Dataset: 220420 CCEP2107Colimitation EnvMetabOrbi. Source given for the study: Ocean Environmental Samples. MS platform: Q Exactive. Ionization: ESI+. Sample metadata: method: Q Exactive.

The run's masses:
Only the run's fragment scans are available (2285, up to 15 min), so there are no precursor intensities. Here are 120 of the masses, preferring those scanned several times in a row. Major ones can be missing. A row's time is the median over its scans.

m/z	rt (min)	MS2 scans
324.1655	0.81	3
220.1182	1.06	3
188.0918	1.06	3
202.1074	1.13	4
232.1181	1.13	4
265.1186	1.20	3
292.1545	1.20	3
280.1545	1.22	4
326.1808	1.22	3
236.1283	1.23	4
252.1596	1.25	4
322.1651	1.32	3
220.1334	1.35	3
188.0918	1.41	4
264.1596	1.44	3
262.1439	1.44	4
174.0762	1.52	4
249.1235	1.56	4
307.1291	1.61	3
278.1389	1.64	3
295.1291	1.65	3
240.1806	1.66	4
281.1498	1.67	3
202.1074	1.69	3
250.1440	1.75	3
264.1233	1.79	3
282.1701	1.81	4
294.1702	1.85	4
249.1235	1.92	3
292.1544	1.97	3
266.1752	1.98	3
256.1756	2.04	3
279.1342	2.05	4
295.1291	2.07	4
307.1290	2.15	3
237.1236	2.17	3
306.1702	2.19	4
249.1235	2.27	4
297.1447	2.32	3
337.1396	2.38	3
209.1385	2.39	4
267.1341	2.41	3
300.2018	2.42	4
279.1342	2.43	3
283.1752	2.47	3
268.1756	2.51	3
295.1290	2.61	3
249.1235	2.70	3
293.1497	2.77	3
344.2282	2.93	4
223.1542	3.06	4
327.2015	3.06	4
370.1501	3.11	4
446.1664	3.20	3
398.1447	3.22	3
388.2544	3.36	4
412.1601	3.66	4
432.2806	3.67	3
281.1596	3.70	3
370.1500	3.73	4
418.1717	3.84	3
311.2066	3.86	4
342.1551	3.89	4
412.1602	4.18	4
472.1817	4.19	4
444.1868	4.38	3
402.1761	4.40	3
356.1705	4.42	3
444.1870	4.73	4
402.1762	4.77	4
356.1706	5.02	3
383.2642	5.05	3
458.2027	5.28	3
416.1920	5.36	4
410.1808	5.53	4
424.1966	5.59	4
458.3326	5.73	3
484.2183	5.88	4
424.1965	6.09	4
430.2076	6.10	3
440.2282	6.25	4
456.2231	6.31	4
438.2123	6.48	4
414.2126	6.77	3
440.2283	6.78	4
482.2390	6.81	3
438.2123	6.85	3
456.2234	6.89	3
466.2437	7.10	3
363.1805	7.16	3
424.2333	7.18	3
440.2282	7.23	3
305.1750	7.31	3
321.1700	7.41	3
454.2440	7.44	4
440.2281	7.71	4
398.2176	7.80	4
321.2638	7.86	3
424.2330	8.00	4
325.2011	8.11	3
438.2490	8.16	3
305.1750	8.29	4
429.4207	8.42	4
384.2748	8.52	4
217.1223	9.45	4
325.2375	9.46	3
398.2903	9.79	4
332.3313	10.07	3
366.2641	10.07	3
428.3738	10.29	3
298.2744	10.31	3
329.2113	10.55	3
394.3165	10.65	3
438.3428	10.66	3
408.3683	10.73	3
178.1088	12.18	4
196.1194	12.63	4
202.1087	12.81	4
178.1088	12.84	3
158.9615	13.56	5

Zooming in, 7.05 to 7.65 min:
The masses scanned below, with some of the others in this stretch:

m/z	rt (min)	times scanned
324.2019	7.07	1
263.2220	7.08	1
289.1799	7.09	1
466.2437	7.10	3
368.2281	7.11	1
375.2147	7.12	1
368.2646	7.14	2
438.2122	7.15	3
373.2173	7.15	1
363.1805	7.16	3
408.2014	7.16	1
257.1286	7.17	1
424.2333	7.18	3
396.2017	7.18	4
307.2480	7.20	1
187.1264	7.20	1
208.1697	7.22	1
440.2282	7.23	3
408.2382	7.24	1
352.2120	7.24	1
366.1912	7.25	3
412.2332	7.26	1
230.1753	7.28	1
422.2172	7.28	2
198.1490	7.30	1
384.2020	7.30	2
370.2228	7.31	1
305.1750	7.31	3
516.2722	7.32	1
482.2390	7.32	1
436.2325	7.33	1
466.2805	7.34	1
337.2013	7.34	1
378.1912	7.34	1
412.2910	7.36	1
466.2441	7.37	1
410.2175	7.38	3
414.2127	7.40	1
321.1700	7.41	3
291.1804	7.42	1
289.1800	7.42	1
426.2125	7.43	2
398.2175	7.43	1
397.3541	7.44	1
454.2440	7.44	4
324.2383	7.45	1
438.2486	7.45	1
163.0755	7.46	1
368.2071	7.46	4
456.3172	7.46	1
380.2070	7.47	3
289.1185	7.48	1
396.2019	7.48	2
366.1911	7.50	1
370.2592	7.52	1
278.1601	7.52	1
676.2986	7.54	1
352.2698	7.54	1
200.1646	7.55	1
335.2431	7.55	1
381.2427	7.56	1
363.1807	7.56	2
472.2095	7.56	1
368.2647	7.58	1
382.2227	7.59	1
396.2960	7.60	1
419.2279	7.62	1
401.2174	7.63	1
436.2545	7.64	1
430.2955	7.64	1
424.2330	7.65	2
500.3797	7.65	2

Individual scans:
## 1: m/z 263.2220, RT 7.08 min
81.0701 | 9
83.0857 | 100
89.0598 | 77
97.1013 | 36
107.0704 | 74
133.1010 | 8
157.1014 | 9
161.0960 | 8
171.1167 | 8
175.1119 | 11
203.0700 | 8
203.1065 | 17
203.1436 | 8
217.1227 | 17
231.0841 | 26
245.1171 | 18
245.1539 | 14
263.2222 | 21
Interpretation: Peaks explained: 107.0704 C4H11O3+, 97.1013 C7H13+, 83.0857 C6H11+. C14H31O4+; most likely C14H30O4 as [M+H]+. No structure assigned.

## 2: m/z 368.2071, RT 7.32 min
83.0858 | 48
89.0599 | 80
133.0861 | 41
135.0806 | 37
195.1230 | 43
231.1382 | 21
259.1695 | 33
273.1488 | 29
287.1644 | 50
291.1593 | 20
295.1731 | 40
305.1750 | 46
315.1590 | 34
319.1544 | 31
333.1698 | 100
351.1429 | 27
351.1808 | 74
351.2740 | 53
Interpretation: Assigned product ions: 351.1808 C19H27O6+, 333.1698 C19H25O5+, 287.1644 C18H23O3+, 89.0599 C4H9O2+. C19H30NO6+; most likely C19H26O6 as [M+NH4]+. No structure assigned.

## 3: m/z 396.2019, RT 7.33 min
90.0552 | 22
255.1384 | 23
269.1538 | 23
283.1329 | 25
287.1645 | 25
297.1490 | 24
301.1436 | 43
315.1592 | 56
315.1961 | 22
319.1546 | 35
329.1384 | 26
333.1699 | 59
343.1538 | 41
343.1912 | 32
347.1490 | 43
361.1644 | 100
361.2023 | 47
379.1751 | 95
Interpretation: Fragment formulas: 379.1751 C20H27O7+, 361.1644 C20H25O6+, 333.1699 C19H25O5+. Ion formula C20H30NO7+; adduct and structure open.

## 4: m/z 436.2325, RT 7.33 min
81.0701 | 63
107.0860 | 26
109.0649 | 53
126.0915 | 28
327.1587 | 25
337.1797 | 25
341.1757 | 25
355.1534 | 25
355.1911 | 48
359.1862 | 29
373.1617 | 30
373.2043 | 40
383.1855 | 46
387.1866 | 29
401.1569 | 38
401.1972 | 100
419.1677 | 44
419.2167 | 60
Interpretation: Assigned ions: 401.1972 C23H29O6+, 81.0701 C6H9+. Ion formula C23H34NO7+; adduct and structure open.

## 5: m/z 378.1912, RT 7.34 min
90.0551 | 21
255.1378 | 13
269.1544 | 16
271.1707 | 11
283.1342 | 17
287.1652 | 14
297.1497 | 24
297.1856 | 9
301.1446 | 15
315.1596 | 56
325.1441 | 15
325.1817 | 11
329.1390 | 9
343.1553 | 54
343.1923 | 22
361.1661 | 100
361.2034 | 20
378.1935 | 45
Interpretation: Mass differences fit H2O + NH3 to 343.1553. Fragments: 343.1553 C20H23O5+, 315.1596 C19H23O4+, 297.1497 C19H21O3+, 283.1342 C18H19O3+. Ion formula C20H28NO6+; adduct and structure open.

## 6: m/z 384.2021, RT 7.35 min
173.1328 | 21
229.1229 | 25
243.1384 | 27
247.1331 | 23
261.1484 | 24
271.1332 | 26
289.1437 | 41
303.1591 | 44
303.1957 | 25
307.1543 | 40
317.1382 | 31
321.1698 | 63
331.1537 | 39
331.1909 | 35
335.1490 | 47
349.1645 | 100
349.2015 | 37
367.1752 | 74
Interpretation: Assigned product ions: 367.1752 C19H27O7+, 349.1645 C19H25O6+, 335.1490 C18H23O6+, 321.1698 C18H25O5+, 303.1591 C18H23O4+, 289.1437 C17H21O4+. C19H30NO7+; most likely C19H26O7 as [M+NH4]+. No structure assigned.

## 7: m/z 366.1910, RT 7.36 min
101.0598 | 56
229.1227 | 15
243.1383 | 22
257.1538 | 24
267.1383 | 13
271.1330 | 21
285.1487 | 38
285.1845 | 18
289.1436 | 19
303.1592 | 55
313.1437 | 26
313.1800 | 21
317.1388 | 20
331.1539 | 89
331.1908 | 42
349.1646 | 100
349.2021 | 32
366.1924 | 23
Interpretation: Fragments: 349.1646 C19H25O6+, 331.1539 C19H23O5+. C19H28NO6+; most likely C19H24O6 as [M+NH4]+. No structure assigned.

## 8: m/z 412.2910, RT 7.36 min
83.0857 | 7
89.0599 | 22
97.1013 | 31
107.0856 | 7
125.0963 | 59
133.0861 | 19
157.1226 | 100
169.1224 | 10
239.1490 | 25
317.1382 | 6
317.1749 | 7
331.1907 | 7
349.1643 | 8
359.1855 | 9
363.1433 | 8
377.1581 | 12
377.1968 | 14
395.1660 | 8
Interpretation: Fragments: 157.1226 C9H17O2+, 125.0963 C8H13O+, 97.1013 C7H13+. C19H42NO8+; most likely C19H38O8 as [M+NH4]+. No structure assigned. Class: Fatty Acyls.

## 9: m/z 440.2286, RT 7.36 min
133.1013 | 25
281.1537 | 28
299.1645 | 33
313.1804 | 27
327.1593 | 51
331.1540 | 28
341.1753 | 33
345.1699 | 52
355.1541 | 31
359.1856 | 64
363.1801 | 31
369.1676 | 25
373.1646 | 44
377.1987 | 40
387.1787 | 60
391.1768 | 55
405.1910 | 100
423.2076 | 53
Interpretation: Fragments: 405.1910 C22H29O7+, 373.1646 C21H25O6+, 359.1856 C21H27O5+, 345.1699 C20H25O5+, 327.1593 C20H23O4+, 299.1645 C19H23O3+. C22H34NO8+; most likely C22H30O8 as [M+NH4]+. No structure assigned.

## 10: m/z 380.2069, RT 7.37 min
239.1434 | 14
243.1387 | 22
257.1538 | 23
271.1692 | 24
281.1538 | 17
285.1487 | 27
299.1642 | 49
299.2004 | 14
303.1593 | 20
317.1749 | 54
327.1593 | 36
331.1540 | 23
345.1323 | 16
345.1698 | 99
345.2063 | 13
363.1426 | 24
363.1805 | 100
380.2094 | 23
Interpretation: Fragments: 363.1805 C20H27O6+, 345.1698 C20H25O5+, 317.1749 C19H25O4+. C20H30NO6+; most likely C20H26O6 as [M+NH4]+. No structure assigned.

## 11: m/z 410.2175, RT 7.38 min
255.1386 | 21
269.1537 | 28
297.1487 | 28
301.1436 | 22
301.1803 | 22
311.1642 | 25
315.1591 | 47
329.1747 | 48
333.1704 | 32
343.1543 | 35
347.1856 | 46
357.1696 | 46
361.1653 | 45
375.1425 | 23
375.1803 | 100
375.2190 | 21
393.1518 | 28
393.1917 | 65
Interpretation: Peaks explained: 393.1917 C21H29O7+, 375.1803 C21H27O6+. C21H32NO7+; most likely C21H28O7 as [M+NH4]+. No structure assigned.

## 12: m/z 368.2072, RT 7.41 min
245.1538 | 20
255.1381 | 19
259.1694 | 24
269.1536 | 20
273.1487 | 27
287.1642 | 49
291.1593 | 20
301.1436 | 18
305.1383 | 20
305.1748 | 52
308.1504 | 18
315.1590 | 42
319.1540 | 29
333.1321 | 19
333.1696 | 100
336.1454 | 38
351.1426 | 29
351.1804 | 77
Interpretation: Peaks explained: 351.1804 C19H27O6+, 333.1696 C19H25O5+, 305.1748 C18H25O4+. C19H30NO6+; most likely C19H26O6 as [M+NH4]+. No structure assigned.

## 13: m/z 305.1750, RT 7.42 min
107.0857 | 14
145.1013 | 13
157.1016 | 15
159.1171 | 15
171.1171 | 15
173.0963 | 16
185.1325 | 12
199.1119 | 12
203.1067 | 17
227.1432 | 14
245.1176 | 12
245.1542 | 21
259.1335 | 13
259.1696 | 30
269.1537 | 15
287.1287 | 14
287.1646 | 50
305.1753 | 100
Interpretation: Fragments: 287.1646 C18H23O3+, 259.1696 C17H23O2+, 245.1542 C16H21O2+, 203.1067 C13H15O2+, 173.0963 C12H13O+, 171.1171 C13H15+. Ion formula C18H25O4+; adduct and structure open.

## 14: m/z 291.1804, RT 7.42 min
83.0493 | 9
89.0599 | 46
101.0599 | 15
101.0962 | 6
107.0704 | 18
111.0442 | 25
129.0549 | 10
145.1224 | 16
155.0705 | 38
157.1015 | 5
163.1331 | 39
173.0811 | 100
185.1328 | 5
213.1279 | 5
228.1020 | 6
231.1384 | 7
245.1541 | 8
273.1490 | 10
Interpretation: Mass differences fit C6H10O4 to 145.1224. Tentatively 6-[2-(2-butoxyethoxy)ethoxy]-6-oxohexanoic acid, CCCCOCCOCCOC(=O)CCCCC(=O)O or a related isomer (C14H26O6, [M+H]+).
Ranked candidates for C14H26O6 [M+H]+: 6-[2-(2-butoxyethoxy)ethoxy]-6-oxohexanoic acid, CCCCOCCOCCOC(=O)CCCCC(=O)O 20%; other 80%

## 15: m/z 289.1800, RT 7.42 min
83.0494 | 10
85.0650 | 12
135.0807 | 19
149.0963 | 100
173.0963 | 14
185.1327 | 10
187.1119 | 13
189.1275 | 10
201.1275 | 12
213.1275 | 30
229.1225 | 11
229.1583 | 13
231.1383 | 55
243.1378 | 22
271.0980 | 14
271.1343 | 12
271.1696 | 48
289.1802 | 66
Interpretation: Assigned product ions: 271.1696 C18H23O2+, 231.1383 C15H19O2+, 149.0963 C10H13O+. Ion formula C18H25O3+; adduct and structure open.

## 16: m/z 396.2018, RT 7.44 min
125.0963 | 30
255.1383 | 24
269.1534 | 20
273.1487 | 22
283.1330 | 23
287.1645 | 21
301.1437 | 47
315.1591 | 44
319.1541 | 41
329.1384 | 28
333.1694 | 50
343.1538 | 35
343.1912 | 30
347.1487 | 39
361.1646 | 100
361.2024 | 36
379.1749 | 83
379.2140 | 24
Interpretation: Fragment formulas: 379.1749 C20H27O7+, 361.1646 C20H25O6+. C20H30NO7+; most likely C20H26O7 as [M+NH4]+. No structure assigned.

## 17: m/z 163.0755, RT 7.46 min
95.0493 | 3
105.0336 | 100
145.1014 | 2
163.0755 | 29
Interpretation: Ion formula C10H11O2+; adduct and structure open.

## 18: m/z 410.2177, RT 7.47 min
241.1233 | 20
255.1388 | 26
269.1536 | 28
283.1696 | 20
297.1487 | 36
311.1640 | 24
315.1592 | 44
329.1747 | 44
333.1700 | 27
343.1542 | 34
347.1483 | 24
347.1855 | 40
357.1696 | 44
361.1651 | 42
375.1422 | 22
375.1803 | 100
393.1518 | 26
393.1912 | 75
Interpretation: Assigned ions: 393.1912 C21H29O7+, 375.1803 C21H27O6+, 361.1651 C20H25O6+, 357.1696 C21H25O5+, 329.1747 C20H25O4+, 315.1592 C19H23O4+. C21H32NO7+; most likely C21H28O7 as [M+NH4]+. No structure assigned.

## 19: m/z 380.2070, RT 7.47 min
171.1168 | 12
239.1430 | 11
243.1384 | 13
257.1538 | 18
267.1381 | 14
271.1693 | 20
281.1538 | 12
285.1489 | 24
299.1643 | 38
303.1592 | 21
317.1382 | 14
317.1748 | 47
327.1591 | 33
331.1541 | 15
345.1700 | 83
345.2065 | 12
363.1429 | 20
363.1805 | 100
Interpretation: Fragments: 363.1805 C20H27O6+, 345.1700 C20H25O5+, 317.1748 C19H25O4+. C20H30NO6+; most likely C20H26O6 as [M+NH4]+. No structure assigned.

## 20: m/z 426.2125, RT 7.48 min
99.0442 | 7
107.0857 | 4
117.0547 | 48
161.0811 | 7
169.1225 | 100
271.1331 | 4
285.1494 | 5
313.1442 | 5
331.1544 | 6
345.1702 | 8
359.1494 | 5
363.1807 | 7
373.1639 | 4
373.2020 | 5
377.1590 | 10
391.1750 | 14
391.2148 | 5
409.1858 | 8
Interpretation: Fragments: 169.1225 C10H17O2+, 117.0547 C5H9O3+. C21H32NO8+; most likely C21H28O8 as [M+NH4]+. No structure assigned.

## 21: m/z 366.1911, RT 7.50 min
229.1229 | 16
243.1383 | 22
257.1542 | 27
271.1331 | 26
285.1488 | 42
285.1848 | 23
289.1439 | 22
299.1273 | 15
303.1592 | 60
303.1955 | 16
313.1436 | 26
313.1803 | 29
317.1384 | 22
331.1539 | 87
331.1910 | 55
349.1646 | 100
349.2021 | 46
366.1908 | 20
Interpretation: Assigned ions: 349.1646 C19H25O6+, 331.1539 C19H23O5+, 303.1592 C18H23O4+, 285.1488 C18H21O3+. C19H28NO6+; most likely C19H24O6 as [M+NH4]+. No structure assigned.

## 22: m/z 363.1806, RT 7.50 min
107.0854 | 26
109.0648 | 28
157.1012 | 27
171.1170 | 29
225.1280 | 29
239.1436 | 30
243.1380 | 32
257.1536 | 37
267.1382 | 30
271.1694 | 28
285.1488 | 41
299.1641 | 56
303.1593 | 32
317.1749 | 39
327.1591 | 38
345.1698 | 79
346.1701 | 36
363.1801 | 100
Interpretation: Fragments: 345.1698 C20H25O5+, 327.1591 C20H23O4+, 317.1749 C19H25O4+, 299.1641 C19H23O3+, 285.1488 C18H21O3+, 257.1536 C17H21O2+. Ion formula C20H27O6+; adduct and structure open.

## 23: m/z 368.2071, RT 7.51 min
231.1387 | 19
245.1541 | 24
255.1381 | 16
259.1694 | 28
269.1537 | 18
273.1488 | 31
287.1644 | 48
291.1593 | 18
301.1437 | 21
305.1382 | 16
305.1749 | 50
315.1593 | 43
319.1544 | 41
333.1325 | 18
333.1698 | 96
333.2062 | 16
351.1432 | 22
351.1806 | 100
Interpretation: Assigned ions: 351.1806 C19H27O6+, 333.1698 C19H25O5+, 305.1749 C18H25O4+. C19H30NO6+; most likely C19H26O6 as [M+NH4]+. No structure assigned.

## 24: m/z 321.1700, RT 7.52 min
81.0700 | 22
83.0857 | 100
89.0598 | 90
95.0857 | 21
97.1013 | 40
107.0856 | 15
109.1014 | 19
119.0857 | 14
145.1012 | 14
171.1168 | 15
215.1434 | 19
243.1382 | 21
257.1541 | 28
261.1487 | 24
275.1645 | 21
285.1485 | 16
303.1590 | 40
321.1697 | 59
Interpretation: C18H25O5+; most likely C18H24O5 as [M+H]+. No structure assigned.

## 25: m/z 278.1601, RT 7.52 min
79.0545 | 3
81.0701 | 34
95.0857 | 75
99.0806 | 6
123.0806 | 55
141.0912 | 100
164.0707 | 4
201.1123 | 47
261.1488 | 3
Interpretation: Assigned ions: 141.0912 C8H13O2+, 123.0806 C8H11O+, 95.0857 C7H11+. Ion formula C12H24NO6+; adduct and structure open.

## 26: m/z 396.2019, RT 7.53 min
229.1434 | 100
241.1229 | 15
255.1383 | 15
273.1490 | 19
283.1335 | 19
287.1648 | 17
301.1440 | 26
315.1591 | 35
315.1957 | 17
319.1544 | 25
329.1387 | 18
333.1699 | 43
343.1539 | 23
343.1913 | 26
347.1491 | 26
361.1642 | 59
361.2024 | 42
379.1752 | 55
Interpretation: Fragment formulas: 379.1752 C20H27O7+, 361.1642 C20H25O6+, 333.1699 C19H25O5+, 229.1434 C12H21O4+. C20H30NO7+; most likely C20H26O7 as [M+NH4]+. No structure assigned.

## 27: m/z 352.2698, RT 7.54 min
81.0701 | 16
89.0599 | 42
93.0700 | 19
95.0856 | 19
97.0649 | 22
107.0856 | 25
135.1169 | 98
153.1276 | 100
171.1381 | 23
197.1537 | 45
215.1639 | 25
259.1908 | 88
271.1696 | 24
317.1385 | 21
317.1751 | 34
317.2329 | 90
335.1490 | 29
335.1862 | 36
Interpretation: Mass differences fit H2O + NH3 to 317.2329. Fragments: 317.2329 C17H33O5+, 259.1908 C14H27O4+, 153.1276 C10H17O+, 135.1169 C10H15+, 107.0856 C8H11+, 89.0599 C4H9O2+. Ion formula probably C17H38NO6+.

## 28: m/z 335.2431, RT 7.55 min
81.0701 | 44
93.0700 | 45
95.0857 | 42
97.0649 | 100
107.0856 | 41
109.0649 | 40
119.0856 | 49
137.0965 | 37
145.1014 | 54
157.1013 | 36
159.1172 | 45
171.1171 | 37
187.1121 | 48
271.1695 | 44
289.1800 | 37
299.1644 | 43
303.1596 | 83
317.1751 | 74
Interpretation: By mass alone: 119.0856 C9H11+, 97.0649 C6H9O+, 95.0857 C7H11+, 93.0700 C7H9+, 81.0701 C6H9+. No formula scored well. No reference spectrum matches.

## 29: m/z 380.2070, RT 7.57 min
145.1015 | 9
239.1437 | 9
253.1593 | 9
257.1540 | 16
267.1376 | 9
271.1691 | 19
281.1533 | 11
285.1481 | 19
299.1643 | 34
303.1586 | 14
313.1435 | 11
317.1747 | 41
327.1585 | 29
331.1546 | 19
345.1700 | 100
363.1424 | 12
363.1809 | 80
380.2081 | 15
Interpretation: Assigned ions: 363.1809 C20H27O6+, 345.1700 C20H25O5+, 317.1747 C19H25O4+. C20H30NO6+; most likely C20H26O6 as [M+NH4]+. No structure assigned.

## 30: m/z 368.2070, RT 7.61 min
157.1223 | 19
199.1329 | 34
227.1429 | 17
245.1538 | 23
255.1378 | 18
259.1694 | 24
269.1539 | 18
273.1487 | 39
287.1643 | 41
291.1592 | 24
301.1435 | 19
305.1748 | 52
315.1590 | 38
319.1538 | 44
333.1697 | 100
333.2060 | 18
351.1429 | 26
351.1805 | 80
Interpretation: Peaks explained: 351.1805 C19H27O6+, 333.1697 C19H25O5+. C19H30NO6+; most likely C19H26O6 as [M+NH4]+. No structure assigned.

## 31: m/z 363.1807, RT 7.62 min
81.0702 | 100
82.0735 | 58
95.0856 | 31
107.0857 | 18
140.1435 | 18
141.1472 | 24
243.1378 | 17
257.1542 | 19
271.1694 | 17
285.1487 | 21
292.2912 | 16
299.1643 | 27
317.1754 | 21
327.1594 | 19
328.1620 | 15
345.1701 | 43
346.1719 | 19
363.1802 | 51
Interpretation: Fragment formulas: 345.1701 C20H25O5+, 81.0702 C6H9+. C20H27O6+; most likely C20H26O6 as [M+H]+. No structure assigned.

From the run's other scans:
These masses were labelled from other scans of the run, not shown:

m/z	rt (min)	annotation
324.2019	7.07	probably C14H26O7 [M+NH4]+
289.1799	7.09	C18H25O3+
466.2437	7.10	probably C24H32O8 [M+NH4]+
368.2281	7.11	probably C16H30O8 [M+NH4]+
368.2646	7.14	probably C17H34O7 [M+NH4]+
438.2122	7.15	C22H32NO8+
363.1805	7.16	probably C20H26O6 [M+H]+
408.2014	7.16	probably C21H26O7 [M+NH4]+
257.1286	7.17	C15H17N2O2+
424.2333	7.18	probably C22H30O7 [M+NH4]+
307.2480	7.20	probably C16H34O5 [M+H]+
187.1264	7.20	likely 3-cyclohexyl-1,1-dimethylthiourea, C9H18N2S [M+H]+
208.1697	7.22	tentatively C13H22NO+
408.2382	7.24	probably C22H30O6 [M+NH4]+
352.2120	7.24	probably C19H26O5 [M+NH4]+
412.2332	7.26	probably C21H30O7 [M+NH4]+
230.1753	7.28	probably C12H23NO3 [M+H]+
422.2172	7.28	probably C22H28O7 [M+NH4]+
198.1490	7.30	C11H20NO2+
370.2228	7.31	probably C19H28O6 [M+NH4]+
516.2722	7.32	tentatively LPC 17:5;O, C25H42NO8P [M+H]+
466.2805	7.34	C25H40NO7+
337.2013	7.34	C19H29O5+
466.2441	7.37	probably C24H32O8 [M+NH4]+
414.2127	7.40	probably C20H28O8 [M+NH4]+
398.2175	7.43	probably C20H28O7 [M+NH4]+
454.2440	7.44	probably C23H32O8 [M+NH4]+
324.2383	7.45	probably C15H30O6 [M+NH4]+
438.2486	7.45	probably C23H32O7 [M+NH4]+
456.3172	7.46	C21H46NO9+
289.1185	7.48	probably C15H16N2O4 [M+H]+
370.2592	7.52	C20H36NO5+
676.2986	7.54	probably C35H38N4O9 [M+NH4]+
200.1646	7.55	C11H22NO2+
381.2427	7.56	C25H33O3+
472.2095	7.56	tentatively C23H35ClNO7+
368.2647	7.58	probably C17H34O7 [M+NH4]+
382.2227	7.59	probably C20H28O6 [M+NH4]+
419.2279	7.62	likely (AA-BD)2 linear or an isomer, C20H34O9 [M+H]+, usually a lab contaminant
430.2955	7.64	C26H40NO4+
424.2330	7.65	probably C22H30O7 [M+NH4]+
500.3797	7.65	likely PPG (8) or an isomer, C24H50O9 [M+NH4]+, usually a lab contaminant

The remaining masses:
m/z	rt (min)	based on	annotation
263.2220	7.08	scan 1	probably C14H30O4 [M+H]+
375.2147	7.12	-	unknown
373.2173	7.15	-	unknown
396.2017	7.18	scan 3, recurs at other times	C20H30NO7+ (perhaps background, or a peak's tail)
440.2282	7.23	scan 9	probably C22H30O8 [M+NH4]+
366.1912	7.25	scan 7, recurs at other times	probably C19H24O6 [M+NH4]+ (perhaps background, or a peak's tail)
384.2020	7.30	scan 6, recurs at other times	probably C19H26O7 [M+NH4]+ (perhaps background, or a peak's tail)
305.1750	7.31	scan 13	C18H25O4+
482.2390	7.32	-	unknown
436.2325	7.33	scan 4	C23H34NO7+
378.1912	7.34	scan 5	C20H28NO6+
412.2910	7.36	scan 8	probably C19H38O8 [M+NH4]+
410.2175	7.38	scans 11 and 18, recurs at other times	probably C21H28O7 [M+NH4]+ (perhaps background, or a peak's tail)
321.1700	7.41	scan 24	probably C18H24O5 [M+H]+
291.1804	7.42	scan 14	tentatively 6-[2-(2-butoxyethoxy)ethoxy]-6-oxohexanoic acid or an isomer, C14H26O6 [M+H]+, usually a lab contaminant
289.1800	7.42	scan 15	C18H25O3+
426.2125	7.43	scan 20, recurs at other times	probably C21H28O8 [M+NH4]+ (perhaps background, or a peak's tail)
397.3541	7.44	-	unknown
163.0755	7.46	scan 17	C10H11O2+
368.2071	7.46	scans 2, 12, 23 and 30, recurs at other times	probably C19H26O6 [M+NH4]+ (perhaps background, or a peak's tail)
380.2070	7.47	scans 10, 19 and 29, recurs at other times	probably C20H26O6 [M+NH4]+ (perhaps background, or a peak's tail)
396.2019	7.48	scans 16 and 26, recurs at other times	probably C20H26O7 [M+NH4]+ (perhaps background, or a peak's tail)
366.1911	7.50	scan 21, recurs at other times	probably C19H24O6 [M+NH4]+ (perhaps background, or a peak's tail)
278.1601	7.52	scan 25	C12H24NO6+
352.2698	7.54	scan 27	tentatively C17H38NO6+
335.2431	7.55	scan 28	unknown
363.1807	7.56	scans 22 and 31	probably C20H26O6 [M+H]+
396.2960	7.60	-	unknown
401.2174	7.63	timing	probably [M+H-H2O]+ of the molecule that gives 419.2279 (likely (AA-BD)2 linear or an isomer), usually a lab contaminant
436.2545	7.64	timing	probably [M+NH4]+ of the molecule that gives 419.2279 (likely (AA-BD)2 linear or an isomer), usually a lab contaminant

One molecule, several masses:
- At 7.62 min, 3 masses probably come from one molecule, likely (AA-BD)2 linear or an isomer (C20H34O9), usually a lab contaminant: 419.2279 [M+H]+, 436.2545 [M+NH4]+ and 401.2174 [M+H-H2O]+.